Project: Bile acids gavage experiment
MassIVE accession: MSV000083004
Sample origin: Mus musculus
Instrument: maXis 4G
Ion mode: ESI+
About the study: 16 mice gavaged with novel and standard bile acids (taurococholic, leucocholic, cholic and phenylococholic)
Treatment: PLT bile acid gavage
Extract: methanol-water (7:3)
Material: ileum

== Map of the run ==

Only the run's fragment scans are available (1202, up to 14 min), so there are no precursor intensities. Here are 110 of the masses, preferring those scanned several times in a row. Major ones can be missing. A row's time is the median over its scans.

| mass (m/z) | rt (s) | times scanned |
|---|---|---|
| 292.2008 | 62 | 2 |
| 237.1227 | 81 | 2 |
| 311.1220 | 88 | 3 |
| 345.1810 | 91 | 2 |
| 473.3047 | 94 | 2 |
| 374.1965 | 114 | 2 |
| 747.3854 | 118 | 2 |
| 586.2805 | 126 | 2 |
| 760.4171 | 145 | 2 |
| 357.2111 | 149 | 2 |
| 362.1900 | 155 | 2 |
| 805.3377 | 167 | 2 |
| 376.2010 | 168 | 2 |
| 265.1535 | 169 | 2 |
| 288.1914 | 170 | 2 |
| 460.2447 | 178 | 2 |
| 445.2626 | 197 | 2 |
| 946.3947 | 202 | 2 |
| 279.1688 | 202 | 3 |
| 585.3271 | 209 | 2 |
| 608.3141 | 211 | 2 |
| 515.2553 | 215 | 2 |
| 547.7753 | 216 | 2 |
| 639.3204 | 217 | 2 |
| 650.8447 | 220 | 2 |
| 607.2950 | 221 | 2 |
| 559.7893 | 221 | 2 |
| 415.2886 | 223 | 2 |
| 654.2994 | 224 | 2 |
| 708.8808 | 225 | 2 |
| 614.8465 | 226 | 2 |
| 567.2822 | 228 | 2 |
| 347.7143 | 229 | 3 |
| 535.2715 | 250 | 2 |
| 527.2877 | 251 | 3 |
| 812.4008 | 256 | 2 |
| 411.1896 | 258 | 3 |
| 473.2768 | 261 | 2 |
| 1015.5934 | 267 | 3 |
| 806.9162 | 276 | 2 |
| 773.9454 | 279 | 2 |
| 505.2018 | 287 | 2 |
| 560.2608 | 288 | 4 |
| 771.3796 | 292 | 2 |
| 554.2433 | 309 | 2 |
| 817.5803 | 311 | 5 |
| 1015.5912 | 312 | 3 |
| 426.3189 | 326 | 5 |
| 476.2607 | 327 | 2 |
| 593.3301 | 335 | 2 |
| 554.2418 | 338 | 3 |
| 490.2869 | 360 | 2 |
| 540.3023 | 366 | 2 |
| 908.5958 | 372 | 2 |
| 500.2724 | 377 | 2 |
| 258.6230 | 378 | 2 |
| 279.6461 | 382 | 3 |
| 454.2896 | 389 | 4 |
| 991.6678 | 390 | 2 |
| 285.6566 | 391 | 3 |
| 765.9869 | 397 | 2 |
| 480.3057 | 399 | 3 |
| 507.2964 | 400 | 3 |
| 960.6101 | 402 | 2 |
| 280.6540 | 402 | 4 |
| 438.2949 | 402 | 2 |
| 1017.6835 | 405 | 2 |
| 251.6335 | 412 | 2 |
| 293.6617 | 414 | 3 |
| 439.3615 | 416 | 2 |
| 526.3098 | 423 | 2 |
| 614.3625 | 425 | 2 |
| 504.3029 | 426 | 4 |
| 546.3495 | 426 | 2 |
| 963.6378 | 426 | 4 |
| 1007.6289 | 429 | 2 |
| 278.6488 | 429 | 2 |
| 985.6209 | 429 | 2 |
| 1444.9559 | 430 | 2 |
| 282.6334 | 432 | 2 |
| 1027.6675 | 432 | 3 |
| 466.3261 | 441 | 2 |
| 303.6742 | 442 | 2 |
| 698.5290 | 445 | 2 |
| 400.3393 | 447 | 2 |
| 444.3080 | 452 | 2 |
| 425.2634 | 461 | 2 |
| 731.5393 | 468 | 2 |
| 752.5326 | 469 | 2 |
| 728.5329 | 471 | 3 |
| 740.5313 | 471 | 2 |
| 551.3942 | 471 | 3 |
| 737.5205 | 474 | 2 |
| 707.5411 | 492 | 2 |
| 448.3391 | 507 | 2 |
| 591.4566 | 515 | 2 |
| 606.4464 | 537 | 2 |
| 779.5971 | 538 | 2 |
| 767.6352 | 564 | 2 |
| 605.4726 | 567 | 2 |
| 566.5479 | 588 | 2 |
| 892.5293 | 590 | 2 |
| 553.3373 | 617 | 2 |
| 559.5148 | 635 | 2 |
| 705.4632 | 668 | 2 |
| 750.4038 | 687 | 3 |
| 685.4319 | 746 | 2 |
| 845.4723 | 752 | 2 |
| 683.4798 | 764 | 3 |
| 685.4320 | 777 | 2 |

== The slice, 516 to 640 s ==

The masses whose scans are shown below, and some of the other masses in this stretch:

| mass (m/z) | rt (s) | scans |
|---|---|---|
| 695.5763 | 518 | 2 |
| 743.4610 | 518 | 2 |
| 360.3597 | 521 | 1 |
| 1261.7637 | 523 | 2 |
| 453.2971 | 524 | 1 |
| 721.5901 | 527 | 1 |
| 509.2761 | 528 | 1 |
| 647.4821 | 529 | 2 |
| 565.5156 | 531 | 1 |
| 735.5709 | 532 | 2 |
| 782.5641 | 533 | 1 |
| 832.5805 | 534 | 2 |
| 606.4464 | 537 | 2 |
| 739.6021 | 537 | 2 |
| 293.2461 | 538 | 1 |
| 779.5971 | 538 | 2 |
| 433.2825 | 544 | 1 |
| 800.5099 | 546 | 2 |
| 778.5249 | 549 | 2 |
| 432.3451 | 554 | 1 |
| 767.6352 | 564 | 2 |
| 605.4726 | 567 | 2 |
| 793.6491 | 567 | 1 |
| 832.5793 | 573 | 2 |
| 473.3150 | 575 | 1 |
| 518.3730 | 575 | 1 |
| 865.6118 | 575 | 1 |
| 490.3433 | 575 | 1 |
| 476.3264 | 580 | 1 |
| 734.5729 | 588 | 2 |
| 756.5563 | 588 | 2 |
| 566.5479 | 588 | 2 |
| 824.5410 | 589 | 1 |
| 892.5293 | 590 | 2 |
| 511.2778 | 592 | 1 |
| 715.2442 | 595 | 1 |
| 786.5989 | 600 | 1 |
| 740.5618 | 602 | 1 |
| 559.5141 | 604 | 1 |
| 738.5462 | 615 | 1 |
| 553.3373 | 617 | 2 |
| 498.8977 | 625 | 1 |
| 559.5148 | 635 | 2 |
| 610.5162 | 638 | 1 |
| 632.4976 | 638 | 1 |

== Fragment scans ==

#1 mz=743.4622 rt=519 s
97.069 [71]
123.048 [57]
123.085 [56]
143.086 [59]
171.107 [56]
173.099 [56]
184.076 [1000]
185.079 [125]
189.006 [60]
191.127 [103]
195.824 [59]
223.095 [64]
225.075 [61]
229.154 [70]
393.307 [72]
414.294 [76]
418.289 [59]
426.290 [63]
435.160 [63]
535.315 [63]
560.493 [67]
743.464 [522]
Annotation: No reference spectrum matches. No confident formula. Low-mass fragments fit 143.086 C11H11+.

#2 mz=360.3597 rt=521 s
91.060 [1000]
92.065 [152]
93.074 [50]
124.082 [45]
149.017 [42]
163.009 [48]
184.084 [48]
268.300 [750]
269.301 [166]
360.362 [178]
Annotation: Ion formula probably C25H46N+. This scan alone may not settle the call. Much of the strong signal is not assigned to this ion.

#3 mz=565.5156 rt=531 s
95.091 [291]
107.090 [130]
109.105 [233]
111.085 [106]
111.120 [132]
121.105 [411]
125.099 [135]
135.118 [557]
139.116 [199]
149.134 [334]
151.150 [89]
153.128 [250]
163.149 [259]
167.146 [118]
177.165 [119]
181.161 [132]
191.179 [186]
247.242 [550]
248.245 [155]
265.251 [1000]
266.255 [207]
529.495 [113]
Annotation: Composition C36H69O4+; not identified further. This scan alone may not settle the call.

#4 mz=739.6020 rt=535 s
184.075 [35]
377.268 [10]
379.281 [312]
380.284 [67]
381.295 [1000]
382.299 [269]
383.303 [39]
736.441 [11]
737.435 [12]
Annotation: Composition C42H84NaO8+; not identified further. This scan alone may not settle the call.

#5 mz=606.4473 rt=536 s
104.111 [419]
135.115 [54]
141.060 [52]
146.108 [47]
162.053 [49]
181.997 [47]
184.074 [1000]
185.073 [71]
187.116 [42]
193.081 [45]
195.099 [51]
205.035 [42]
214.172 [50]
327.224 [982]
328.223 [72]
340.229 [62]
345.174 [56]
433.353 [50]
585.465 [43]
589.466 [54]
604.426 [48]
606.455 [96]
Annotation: Likely formula C32H64NO7P ([M+H]+, ion C32H65NO7P+). Estimated probability 0.82.
Fragment ions:
  184.074 = C5H15NO4P+
  606.455 = C32H65NO7P+ (precursor)

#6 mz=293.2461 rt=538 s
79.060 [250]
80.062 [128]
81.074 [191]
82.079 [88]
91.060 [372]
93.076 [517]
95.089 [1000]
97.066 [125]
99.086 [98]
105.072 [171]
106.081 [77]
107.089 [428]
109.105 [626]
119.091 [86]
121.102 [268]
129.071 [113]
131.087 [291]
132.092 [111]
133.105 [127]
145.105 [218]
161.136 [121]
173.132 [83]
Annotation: Likely formula C19H32O2 ([M+H]+, ion C19H33O2+). Much of the strong signal is not assigned to this ion.

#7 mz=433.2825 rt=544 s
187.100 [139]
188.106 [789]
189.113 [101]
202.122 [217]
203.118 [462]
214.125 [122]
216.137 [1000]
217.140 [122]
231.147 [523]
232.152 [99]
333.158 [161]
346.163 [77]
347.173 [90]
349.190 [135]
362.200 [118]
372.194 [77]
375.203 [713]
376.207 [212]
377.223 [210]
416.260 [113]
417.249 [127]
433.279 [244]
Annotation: Composition C28H37N2O2+; not identified further. This scan alone may not settle the call.

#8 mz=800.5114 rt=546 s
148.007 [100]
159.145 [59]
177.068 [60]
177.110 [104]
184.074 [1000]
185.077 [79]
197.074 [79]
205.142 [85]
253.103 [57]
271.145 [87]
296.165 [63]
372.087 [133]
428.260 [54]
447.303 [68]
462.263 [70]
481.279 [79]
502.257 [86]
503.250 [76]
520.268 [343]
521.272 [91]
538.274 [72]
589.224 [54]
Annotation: Ion formula probably C44H76NNaO8P+. This ion alone may not settle the call. Estimated probability 0.69.
Fragment ions:
  253.103 = C20H13+
  271.145 = C12H25NaO3P+
  296.165 = C19H22NO2+

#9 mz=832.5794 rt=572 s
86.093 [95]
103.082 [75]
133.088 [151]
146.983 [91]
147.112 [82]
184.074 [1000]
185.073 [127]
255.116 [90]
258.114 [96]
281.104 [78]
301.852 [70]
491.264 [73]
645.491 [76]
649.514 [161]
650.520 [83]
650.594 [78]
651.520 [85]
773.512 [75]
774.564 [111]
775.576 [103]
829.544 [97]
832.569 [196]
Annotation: Likely formula C48H82NO8P ([M+H]+, ion C48H83NO8P+). Estimated probability 0.89. Likely class: Glycerophospholipids.
Fragment ions:
  184.074 = C5H15NO4P+
  255.116 = C13H20O3P+
  258.114 = C15H16NO3+
  650.520 = C42H68NO4+
  773.512 = C45H74O8P+ loss of C3H9N

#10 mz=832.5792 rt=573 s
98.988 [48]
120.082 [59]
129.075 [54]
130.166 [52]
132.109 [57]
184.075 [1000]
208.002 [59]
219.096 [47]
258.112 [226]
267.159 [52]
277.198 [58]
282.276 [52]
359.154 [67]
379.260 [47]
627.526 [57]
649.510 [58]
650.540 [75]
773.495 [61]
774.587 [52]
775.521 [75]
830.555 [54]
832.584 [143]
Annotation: Fragments are those of a phosphatidylcholine. Mass fits PC 40:7, C48H82NO8P, as [M+H]+.
Fragment ions:
  120.082 = C8H10N+
  184.075 = C5H15NO4P+
  208.002 = C5H7NO6P+
  258.112 = C8H21NO6P+
  267.159 = C15H23O4+
  379.260 = C19H40O5P+
  832.584 = C48H83NO8P+ (precursor)

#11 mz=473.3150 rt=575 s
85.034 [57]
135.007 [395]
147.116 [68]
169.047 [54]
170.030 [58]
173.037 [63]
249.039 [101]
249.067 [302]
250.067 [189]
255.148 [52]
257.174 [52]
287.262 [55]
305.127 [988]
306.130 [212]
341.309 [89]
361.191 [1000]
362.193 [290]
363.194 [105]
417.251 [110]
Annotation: Ion formula probably C29H46O3P+. This ion alone may not settle the call.

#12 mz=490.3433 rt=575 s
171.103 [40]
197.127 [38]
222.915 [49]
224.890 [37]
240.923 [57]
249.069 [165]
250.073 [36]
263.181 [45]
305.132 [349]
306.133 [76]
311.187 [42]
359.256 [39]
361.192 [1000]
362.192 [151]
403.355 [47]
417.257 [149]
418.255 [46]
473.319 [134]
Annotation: Ion formula probably C29H49NO3P+. Estimated probability 0.52.
Candidates for C29H45O3P [M+NH4]+, with the chance of each:
  CC(C)(C)c1ccc(OP(C)(=O)Oc2ccc(C(C)(C)C)cc2C(C)(C)C)c(C(C)(C)C)c1, p=0.24
  bis(2,4-ditert-butylphenyl) methyl phosphite, COP(Oc1ccc(C(C)(C)C)cc1C(C)(C)C)Oc1ccc(C(C)(C)C)cc1C(C)(C)C, p=0.07
  not listed, p=0.69
Fragment ions:
  249.069 = C13H14O3P+
  263.181 = C20H23+
  305.132 = C17H22O3P+
  361.192 = C21H30O3P+
  362.192 = C20H29NO3P+
  417.257 = C25H38O3P+ loss of C4H11N
  418.255 = C24H37NO3P+ loss of C5H12
  473.319 = C29H46O3P+ loss of NH3

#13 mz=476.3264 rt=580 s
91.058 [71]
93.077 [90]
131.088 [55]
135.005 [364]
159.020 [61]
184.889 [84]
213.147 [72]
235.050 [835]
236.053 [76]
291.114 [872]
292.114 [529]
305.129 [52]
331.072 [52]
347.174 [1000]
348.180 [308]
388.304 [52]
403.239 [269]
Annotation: Ion formula probably C28H47NO3P+. This scan alone may not settle the call.

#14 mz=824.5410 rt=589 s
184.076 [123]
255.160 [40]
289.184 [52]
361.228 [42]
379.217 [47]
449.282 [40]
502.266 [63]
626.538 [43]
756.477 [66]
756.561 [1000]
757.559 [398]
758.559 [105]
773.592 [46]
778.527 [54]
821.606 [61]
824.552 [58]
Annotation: Ion formula probably C45H79NO10P+. This scan alone may not settle the call. Estimated probability 0.77.
Fragment ions:
  184.076 = C12H10NO+
  626.538 = C37H72NO6+
  824.552 = C45H79NO10P+ (precursor)

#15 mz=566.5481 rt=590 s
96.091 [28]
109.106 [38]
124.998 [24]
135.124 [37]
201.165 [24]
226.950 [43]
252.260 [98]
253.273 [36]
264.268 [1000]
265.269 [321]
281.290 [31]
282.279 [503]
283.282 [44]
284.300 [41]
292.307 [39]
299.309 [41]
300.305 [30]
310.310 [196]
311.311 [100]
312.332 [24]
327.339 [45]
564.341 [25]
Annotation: Lipid: Cer 18:1;O2/18:0 (C36H71NO3, [M+H]+).
Fragment ions:
  282.279 = C18H36NO+

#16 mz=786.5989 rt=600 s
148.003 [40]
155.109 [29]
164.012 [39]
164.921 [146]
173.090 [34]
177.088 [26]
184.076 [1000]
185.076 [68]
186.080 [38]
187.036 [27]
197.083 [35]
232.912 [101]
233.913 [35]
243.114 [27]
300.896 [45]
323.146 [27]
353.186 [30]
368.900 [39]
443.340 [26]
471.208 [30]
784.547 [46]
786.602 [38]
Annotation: Composition C44H85NO8P+; not identified further. Estimated probability 0.93.
Fragment ions:
  184.076 = C12H10NO+
  786.602 = C44H85NO8P+ (precursor)

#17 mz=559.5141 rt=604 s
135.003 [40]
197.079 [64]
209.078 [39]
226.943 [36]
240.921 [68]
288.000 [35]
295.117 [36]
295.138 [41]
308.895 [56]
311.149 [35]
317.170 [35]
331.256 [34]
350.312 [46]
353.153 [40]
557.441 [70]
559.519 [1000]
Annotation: Ion formula probably C34H68N2NaO2+. This ion alone may not settle the call.

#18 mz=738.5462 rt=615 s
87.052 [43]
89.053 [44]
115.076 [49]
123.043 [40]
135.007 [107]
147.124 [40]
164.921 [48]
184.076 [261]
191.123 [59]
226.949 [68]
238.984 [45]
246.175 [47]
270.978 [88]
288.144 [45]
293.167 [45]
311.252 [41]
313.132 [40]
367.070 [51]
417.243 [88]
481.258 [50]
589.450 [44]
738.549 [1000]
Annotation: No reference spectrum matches. No confident formula. Low-mass fragments fit 147.124 C5H15N4O+, 115.076 C6H11O2+.

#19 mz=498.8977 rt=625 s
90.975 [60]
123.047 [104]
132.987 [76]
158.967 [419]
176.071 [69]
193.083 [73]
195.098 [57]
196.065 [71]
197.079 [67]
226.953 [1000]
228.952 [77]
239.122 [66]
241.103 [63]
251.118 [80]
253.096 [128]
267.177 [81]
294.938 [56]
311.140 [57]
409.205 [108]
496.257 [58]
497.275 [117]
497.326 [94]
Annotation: Likely salt cluster ion. This scan alone may not settle the call. Estimated probability 0.94.

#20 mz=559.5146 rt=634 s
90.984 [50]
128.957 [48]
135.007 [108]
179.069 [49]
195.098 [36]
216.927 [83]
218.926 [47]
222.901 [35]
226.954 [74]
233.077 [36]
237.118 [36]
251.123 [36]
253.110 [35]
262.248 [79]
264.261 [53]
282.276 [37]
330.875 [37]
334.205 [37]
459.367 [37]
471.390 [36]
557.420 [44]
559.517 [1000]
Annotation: Ion formula probably C34H68N2NaO2+. This ion alone may not settle the call.

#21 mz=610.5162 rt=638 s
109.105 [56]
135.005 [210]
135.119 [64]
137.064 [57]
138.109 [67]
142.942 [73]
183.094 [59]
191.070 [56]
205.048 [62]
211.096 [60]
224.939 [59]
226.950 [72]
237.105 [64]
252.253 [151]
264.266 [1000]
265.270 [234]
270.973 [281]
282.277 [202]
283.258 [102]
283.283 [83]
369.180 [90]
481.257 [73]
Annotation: Ion formula probably C40H68NO3+. Much of the strong signal is not assigned to this ion.

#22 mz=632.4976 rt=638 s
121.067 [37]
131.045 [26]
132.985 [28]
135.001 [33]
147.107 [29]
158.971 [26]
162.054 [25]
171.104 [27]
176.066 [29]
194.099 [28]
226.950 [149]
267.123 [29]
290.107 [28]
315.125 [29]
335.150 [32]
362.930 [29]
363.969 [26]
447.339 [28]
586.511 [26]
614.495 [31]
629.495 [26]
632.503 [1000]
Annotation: Ion formula probably C40H67NNaO3+. This ion alone may not settle the call.

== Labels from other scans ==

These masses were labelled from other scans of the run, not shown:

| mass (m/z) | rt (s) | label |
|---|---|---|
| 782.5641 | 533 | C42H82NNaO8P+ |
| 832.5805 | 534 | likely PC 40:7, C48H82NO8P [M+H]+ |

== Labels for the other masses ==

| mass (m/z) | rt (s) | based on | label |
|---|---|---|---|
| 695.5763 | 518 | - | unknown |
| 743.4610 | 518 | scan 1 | unknown |
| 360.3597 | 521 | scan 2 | tentatively C25H46N+ (the spectrum may be mixed) |
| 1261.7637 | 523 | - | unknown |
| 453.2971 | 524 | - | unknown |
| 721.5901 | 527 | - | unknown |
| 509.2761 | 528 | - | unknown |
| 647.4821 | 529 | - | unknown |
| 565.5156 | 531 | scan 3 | probably C36H69O4+ |
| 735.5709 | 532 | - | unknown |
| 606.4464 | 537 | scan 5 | probably C32H64NO7P [M+H]+ |
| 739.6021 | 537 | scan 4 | probably C42H84NaO8+ |
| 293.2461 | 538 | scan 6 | probably C19H32O2 [M+H]+ (the spectrum may be mixed) |
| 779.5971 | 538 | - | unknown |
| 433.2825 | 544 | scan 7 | probably C28H37N2O2+ |
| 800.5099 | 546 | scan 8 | tentatively C44H76NNaO8P+ |
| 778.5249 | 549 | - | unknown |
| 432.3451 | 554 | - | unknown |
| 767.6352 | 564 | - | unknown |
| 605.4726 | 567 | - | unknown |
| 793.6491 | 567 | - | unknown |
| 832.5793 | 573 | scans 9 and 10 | PC 40:7, C48H82NO8P [M+H]+ |
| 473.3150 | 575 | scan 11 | tentatively C29H46O3P+ |
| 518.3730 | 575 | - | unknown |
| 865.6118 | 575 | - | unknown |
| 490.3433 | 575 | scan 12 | tentatively C29H49NO3P+ |
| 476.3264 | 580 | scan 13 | tentatively C28H47NO3P+ |
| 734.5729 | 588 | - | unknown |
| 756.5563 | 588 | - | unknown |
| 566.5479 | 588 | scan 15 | Cer 18:1;O2/18:0, C36H71NO3 [M+H]+ |
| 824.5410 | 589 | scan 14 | tentatively C45H79NO10P+ |
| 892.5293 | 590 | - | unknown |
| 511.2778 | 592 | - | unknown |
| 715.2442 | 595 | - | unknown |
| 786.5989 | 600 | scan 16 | C44H85NO8P+ |
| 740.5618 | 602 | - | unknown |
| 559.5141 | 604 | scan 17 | tentatively C34H68N2NaO2+ |
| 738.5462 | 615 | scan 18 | unknown |
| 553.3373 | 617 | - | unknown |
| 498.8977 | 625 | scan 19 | probably a salt cluster ion |
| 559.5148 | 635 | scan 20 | tentatively C34H68N2NaO2+ |
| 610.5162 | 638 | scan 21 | tentatively C40H68NO3+ (the spectrum may be mixed) |
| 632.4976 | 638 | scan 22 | tentatively C40H67NNaO3+ |